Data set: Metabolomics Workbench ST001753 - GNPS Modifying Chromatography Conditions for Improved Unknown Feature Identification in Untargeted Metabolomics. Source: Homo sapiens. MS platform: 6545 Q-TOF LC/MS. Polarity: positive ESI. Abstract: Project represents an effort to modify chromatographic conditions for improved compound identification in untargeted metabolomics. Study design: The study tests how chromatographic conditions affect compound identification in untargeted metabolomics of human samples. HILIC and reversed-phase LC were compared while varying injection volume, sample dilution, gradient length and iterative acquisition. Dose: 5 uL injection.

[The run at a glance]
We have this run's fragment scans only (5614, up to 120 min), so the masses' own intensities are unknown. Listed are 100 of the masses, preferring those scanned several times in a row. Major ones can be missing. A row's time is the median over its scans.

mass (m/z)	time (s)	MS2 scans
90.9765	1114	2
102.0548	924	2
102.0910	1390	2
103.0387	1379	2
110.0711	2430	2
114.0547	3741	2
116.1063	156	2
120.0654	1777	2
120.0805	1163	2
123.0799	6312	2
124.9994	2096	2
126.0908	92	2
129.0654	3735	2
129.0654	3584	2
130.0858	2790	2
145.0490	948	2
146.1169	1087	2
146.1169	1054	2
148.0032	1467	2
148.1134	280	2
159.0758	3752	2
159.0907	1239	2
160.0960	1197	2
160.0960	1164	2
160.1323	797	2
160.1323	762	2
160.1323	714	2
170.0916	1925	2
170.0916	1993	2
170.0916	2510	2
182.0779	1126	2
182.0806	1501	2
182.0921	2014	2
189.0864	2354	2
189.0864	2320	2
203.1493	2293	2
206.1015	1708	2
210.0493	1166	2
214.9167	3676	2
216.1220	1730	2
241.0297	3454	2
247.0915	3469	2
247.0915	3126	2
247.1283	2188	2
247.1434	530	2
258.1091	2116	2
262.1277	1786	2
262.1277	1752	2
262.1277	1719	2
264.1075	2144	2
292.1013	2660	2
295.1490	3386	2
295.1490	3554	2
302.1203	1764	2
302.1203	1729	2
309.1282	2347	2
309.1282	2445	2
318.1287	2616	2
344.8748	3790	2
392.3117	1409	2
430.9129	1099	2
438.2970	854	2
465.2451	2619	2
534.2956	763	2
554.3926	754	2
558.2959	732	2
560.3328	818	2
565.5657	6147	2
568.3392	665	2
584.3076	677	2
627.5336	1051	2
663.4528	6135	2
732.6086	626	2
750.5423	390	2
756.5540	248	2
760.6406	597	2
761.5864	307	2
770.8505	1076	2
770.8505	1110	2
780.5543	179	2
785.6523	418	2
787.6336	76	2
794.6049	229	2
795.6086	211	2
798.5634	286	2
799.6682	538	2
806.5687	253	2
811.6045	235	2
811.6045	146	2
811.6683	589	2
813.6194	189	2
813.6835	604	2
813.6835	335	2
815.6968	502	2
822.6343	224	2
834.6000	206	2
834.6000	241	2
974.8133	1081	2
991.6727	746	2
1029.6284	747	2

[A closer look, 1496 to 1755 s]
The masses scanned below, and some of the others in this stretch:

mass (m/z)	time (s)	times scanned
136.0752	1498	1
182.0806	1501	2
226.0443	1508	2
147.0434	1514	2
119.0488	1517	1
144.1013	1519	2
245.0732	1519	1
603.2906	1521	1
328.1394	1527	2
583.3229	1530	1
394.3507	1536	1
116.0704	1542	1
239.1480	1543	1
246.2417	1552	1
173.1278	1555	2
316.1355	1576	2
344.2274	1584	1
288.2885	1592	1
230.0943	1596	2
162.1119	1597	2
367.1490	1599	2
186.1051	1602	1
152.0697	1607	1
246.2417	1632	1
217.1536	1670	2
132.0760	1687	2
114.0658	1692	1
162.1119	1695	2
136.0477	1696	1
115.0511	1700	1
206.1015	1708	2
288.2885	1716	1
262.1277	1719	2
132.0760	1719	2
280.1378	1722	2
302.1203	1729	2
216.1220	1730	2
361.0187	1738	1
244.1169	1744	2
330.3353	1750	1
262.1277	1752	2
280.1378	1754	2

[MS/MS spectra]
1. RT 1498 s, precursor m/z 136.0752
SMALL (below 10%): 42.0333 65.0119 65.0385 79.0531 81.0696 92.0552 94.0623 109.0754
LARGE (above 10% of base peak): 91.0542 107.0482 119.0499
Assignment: Composition C8H10NO+; not identified further. May be an in-source fragment. (p = 1.00).
Annotated peaks:
- 65.0385 C5H5+ (C3H5NO lost)
- 81.0696 C6H9+ (C2HNO lost)
- 91.0542 C7H7+ (CH3NO lost)
- 107.0482 C7H7O+ (CH3N lost)
- 119.0499 C8H7O+ (NH3 lost)

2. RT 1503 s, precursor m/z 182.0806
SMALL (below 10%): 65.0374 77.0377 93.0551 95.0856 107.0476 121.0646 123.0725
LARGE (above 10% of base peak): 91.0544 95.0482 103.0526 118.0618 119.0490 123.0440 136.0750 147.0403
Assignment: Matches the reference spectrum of Tyrosine. Formula C9H11NO3, ion [M+H]+, structure NC(Cc1ccc(O)cc1)C(=O)O. No standard was run, so an isomer is possible.
Annotated peaks:
- 91.0544 C7H7+ benzyl/tropylium
- 95.0482 C6H7O+ (C3H5NO2 lost)
- 119.0490 C8H7O+ (CH5NO2 lost)
- 123.0440 C7H7O2+ (C2H5NO lost)
- 136.0750 C8H10NO+ tyrosine immonium

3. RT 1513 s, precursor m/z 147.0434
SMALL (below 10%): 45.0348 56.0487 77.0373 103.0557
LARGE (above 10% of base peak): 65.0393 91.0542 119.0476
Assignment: Composition C9H7O2+; not identified further. (p = 1.00).
Annotated peaks:
- 65.0393 C5H5+ (C4H2O2 lost)
- 91.0542 C7H7+ (C2O2 lost)

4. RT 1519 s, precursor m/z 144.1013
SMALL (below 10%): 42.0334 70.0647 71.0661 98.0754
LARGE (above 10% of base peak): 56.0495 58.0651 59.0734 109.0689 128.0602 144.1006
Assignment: Composition C7H14NO2+; not identified further. (p = 1.00).
Structure candidates for C7H14NO2 [M]+, most likely first:
- 0.15 trimethyl-(2-oxooxolan-3-yl)azanium, C[N+](C)(C)C1CCOC1=O
- 0.07 4-(trimethylammonio)but-2-enoate, C[N+](C)(C)CC=CC(=O)O
- 0.78 not listed
Annotated peaks:
- 42.0334 C2H4N+
- 56.0495 C3H6N+ (C4H8O2 lost)
- 58.0651 C3H8N+ (C4H6O2 lost)
- 70.0647 C4H8N+ (C3H6O2 lost)
- 144.1006 precursor

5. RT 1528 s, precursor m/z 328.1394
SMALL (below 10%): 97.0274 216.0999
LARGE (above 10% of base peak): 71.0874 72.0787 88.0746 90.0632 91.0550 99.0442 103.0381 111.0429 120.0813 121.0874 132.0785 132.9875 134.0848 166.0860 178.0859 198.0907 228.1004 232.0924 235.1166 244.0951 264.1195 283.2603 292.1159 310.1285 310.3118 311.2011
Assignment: C15H22NO7+; most likely C15H21NO7 as [M+H]+. No structure assigned. (p = 1.00).
Annotated peaks:
- 88.0746 C4H10NO+
- 91.0550 C7H7+
- 97.0274 C5H5O2+
- 99.0442 C5H7O2+
- 103.0381 C4H7O3+
- 111.0429 C6H7O2+
- 120.0813 C8H10N+
- 166.0860 C9H12NO2+
- 178.0859 C10H12NO2+
- 198.0907 C13H12NO+
- 216.0999 C13H14NO2+
- 228.1004 C14H14NO2+
- 235.1166 C10H19O6+ (C5H3NO lost)
- 244.0951 C14H14NO3+
- 292.1159 C15H18NO5+ (2 H2O lost)
- 310.1285 C15H20NO6+ (H2O lost)

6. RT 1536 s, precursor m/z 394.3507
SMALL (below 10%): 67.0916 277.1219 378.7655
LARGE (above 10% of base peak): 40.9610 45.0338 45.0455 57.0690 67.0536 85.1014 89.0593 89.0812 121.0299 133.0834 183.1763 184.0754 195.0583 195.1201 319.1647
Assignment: Best ion formula, uncertain: C21H48NO5+. This spectrum alone may not be enough to confirm it.

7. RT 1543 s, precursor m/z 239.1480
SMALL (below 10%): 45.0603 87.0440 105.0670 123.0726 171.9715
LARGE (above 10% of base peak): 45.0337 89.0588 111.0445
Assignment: [M+H]+ of C10H22O6; probably pentaethylene glycol, OCCOCCOCCOCCOCCO or a near isomer. (p = 0.78).
Structure candidates for C10H22O6 [M+H]+, most likely first:
- 0.37 pentaethylene glycol, OCCOCCOCCOCCOCCO
- 0.63 not listed
Annotated peaks:
- 45.0337 C2H5O+
- 87.0440 C4H7O2+
- 89.0588 C4H9O2+
- 111.0445 C6H7O2+

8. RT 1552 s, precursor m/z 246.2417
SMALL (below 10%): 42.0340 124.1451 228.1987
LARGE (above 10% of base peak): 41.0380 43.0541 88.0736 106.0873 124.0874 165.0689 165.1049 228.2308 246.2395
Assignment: Ranked ion formulas (unconfirmed): C14H32NO2+, score 0.89. Top candidate: [M+H]+ of C14H31NO2. If C14H32NO2+: assigned product ions: 228.2308 C14H30NO+, 106.0873 C4H12NO2+, 43.0541 C3H7+, 42.0340 C2H4N+, 41.0380 C3H5+. Losses from the precursor: H2O to 228.2308.

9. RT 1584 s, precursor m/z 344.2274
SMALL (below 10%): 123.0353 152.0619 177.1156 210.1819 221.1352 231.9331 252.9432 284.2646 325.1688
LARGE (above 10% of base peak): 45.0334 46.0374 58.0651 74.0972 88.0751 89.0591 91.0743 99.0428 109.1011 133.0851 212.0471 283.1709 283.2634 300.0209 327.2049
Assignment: Best ion formula, uncertain: C14H34NO8+. (p = 0.89).
Annotated peaks:
- 45.0334 C2H5O+
- 89.0591 C4H9O2+
- 91.0743 C4H11O2+
- 99.0428 C5H7O2+
- 109.1011 C8H13+
- 133.0851 C6H13O3+

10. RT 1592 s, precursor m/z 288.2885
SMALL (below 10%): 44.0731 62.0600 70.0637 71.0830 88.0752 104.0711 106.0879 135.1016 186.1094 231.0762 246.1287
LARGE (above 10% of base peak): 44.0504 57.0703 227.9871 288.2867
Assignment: C17H38NO2+; most likely C17H37NO2 as [M+H]+. No structure assigned. (p = 0.77).
Structure candidates for C17H34O2 [M+NH4]+, most likely first:
- 0.19 Methyl hexadecanoate, CCCCCCCCCCCCCCCC(=O)OC
- 0.08 FA 17:0, CCCCCCCCCCCCCCCCC(=O)O
- 0.73 not listed
Annotated peaks:
- 44.0504 C2H6N+
- 57.0703 C4H9+
- 62.0600 C2H8NO+
- 88.0752 C4H10NO+
- 104.0711 C4H10NO2+
- 288.2867 precursor

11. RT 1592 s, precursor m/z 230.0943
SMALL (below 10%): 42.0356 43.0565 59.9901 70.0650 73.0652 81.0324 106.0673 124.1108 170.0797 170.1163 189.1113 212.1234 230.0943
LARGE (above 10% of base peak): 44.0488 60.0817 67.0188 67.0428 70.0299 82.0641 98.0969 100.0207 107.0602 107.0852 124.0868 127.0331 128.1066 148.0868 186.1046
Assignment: Best ion formula, uncertain: C9H16N3O2S+. (p = 0.87).
Annotated peaks:
- 44.0488 C2H6N+
- 59.9901 CH2NS+
- 60.0817 C3H10N+
- 67.0188 C4H3O+
- 70.0650 C4H8N+
- 73.0652 C4H9O+
- 81.0324 C5H5O+
- 82.0641 C5H8N+
- 98.0969 C6H12N+
- 100.0207 C4H6NS+
- 106.0673 C4H12NS+
- 107.0602 C6H7N2+
- 107.0852 C8H11+
- 124.0868 C6H10N3+
- 124.1108 C8H14N+
- 127.0331 C5H7N2S+
- 128.1066 C7H14NO+
- 148.0868 C8H10N3+
- 170.1163 C9H16NO2+ (N2S lost)
- 186.1046 C8H16N3S+ (CO2 lost)
- 230.0943 precursor

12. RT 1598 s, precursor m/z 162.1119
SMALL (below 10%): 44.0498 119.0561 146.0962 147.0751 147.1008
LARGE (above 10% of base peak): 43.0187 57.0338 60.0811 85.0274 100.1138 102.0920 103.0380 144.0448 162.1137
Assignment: Putatively Carnitine (C7H16NO3, [M]+): C[N+](C)(C)CC(O)CC(=O)O.
Annotated peaks:
- 43.0187 C2H3O+
- 44.0498 C2H6N+
- 57.0338 C3H5O+
- 60.0811 C3H10N+ protonated trimethylamine
- 85.0274 C4H5O2+ acylcarnitine marker
- 102.0920 C5H12NO+ (C2H4O2 lost)
- 103.0380 C4H7O3+ (C3H9N lost)
- 162.1137 precursor

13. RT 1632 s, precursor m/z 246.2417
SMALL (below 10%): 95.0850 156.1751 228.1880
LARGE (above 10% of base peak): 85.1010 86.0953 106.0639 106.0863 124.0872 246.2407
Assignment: Best ion formula, uncertain: C14H32NO2+. (p = 0.74).
Annotated peaks:
- 85.1010 C6H13+
- 86.0953 C5H12N+
- 95.0850 C7H11+
- 106.0863 C4H12NO2+
- 156.1751 C10H22N+ (C4H10O2 lost)
- 246.2407 precursor

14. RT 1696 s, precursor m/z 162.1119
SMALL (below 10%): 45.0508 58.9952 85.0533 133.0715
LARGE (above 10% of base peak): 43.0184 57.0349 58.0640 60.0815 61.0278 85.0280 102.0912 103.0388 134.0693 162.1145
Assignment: [M+H]+, C7H15NO3, C[N+](C)(C)CC(O)CC(=O)[O-], Carnitine [level 2].
Annotated peaks:
- 43.0184 C2H3O+
- 58.0640 C3H8N+ dimethyliminium
- 60.0815 C3H10N+ protonated trimethylamine
- 61.0278 C2H5O2+
- 85.0280 C4H5O2+ acylcarnitine marker
- 102.0912 C5H12NO+ (C2H4O2 lost)
- 103.0388 C4H7O3+ (C3H9N lost)

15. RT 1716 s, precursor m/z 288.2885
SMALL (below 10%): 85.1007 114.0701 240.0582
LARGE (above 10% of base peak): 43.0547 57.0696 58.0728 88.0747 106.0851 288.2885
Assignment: Composition C17H38NO2+; not identified further. (p = 1.00).
Annotated peaks:
- 43.0547 C3H7+
- 57.0696 C4H9+
- 85.1007 C6H13+
- 288.2885 precursor

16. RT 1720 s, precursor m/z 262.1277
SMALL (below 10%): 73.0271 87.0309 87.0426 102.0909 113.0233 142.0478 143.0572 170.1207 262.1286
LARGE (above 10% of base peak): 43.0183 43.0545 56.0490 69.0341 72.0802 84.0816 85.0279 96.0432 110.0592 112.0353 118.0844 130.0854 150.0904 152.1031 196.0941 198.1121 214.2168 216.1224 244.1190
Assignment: Composition C11H20NO6+; not identified further. (p = 1.00). Likely class: Carboxylic acids and derivatives.
Annotated peaks:
- 43.0183 C2H3O+
- 43.0545 C3H7+
- 56.0490 C3H6N+
- 69.0341 C4H5O+
- 72.0802 C4H10N+
- 73.0271 C3H5O2+
- 84.0816 C5H10N+
- 85.0279 C4H5O2+
- 96.0432 C5H6NO+
- 102.0909 C5H12NO+
- 110.0592 C6H8NO+
- 113.0233 C5H5O3+
- 130.0854 C6H12NO2+
- 150.0904 C9H12NO+
- 198.1121 C10H16NO3+ (CH2O2 + H2O lost)
- 216.1224 C10H18NO4+ (CH2O2 lost)
- 244.1190 C11H18NO5+ (H2O lost)
- 262.1286 precursor

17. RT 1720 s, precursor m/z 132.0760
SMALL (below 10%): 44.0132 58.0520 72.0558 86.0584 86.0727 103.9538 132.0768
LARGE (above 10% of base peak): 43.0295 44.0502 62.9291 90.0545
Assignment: [M+H]+ of C4H9N3O2, probably Creatine, CN(CC(=O)O)C(=N)N. (p = 0.89). Likely class: Carboxylic acids and derivatives.
Structure candidates for C4H9N3O2 [M+H]+, most likely first:
- 0.89 Creatine, CN(CC(=O)O)C(=N)N
- 0.11 not listed
Annotated peaks:
- 44.0502 C2H6N+ (C2H4N2O2 lost)
- 90.0545 C3H8NO2+ (CH2N2 lost)
- 132.0768 precursor

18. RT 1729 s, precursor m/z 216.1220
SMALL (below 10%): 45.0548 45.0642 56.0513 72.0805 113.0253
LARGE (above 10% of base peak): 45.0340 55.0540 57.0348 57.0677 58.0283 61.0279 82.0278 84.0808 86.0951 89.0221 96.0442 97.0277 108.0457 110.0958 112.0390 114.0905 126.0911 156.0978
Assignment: Composition C10H18NO4+; not identified further. (p = 0.97).
Annotated peaks:
- 45.0340 C2H5O+
- 55.0540 C4H7+
- 58.0283 C2H4NO+
- 61.0279 C2H5O2+
- 72.0805 C4H10N+
- 82.0278 C4H4NO+
- 84.0808 C5H10N+
- 86.0951 C5H12N+
- 89.0221 C3H5O3+
- 96.0442 C5H6NO+
- 97.0277 C5H5O2+
- 110.0958 C7H12N+
- 112.0390 C5H6NO2+
- 114.0905 C6H12NO+
- 126.0911 C7H12NO+ (C3H6O3 lost)

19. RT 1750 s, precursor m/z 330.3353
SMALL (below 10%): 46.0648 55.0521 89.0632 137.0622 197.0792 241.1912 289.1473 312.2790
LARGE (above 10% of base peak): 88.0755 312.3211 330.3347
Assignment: Composition C20H44NO2+; not identified further.

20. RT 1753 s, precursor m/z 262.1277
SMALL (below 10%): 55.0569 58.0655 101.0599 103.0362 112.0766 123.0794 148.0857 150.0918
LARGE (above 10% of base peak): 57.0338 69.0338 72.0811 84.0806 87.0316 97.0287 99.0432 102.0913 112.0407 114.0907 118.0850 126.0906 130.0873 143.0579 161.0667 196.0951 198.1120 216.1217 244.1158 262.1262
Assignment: Composition C11H20NO6+; not identified further. (p = 1.00).
Annotated peaks:
- 57.0338 C3H5O+
- 58.0655 C3H8N+
- 69.0338 C4H5O+
- 72.0811 C4H10N+
- 84.0806 C5H10N+
- 97.0287 C5H5O2+
- 99.0432 C5H7O2+
- 101.0599 C5H9O2+
- 102.0913 C5H12NO+
- 112.0766 C6H10NO+
- 114.0907 C6H12NO+
- 118.0850 C5H12NO2+
- 123.0794 C8H11O+
- 126.0906 C7H12NO+
- 150.0918 C9H12NO+
- 196.0951 C10H14NO3+
- 198.1120 C10H16NO3+ (CH2O2 + H2O lost)
- 216.1217 C10H18NO4+ (CH2O2 lost)
- 244.1158 C11H18NO5+ (H2O lost)
- 262.1262 precursor

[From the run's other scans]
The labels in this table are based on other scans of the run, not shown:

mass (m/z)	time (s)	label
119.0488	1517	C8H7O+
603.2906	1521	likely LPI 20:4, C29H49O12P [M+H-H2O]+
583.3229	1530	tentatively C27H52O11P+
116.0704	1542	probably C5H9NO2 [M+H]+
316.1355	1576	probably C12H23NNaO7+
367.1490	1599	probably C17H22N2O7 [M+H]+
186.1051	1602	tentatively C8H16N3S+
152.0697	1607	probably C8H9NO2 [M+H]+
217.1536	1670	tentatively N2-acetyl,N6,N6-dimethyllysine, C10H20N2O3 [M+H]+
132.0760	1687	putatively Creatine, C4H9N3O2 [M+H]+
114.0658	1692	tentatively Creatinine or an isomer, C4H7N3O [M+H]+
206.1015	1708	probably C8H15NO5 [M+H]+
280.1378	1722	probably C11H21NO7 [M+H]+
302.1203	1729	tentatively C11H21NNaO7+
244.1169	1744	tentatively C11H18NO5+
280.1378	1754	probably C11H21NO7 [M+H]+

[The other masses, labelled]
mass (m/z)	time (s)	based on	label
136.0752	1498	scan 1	C8H10NO+
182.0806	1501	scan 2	putatively Tyrosine, C9H11NO3 [M+H]+
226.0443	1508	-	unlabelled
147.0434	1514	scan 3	C9H7O2+
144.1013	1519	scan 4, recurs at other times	C7H14NO2+ (perhaps background, or a peak's tail)
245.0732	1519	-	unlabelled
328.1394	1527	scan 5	probably C15H21NO7 [M+H]+
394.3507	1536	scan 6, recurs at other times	tentatively C21H48NO5+ (perhaps background, or a peak's tail)
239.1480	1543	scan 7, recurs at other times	likely pentaethylene glycol or an isomer, C10H22O6 [M+H]+, usually a lab contaminant (perhaps background, or a peak's tail)
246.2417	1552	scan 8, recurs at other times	unlabelled (perhaps background, or a peak's tail)
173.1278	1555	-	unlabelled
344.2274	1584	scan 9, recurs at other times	tentatively C14H34NO8+ (perhaps background, or a peak's tail)
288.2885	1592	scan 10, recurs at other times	probably C17H37NO2 [M+H]+ (perhaps background, or a peak's tail)
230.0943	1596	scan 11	tentatively C9H16N3O2S+
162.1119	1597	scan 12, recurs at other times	putatively Carnitine, C7H16NO3 [M]+ (perhaps background, or a peak's tail)
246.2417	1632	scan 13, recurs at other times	tentatively C14H32NO2+ (perhaps background, or a peak's tail)
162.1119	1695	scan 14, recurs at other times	putatively Carnitine, C7H15NO3 [M+H]+ (perhaps background, or a peak's tail)
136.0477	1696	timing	probably [M+Na]+ of the molecule that gives 114.0658 (tentatively Creatinine or an isomer)
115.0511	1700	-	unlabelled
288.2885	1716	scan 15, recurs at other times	C17H38NO2+ (perhaps background, or a peak's tail)
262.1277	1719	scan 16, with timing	probably [M+H-H2O]+ of the molecule that gives 280.1378 (C11H21NO7)
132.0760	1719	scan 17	likely Creatine, C4H9N3O2 [M+H]+
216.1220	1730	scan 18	C10H18NO4+
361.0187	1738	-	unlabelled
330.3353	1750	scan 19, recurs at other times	probably C20H44NO2+ (perhaps background, or a peak's tail)
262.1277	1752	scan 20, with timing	probably [M+H-H2O]+ of the molecule that gives 280.1378 (C11H21NO7)

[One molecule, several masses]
- At 1692 s, 2 masses probably come from one molecule, tentatively Creatinine or an isomer (C4H7N3O): 114.0658 [M+H]+ and 136.0477 [M+Na]+.
- At 1722 s, 2 masses probably come from one molecule, C11H21NO7: 280.1378 [M+H]+ and 262.1277 [M+H-H2O]+.
- At 1754 s, 2 masses probably come from one molecule, C11H21NO7: 280.1378 [M+H]+ and 262.1277 [M+H-H2O]+.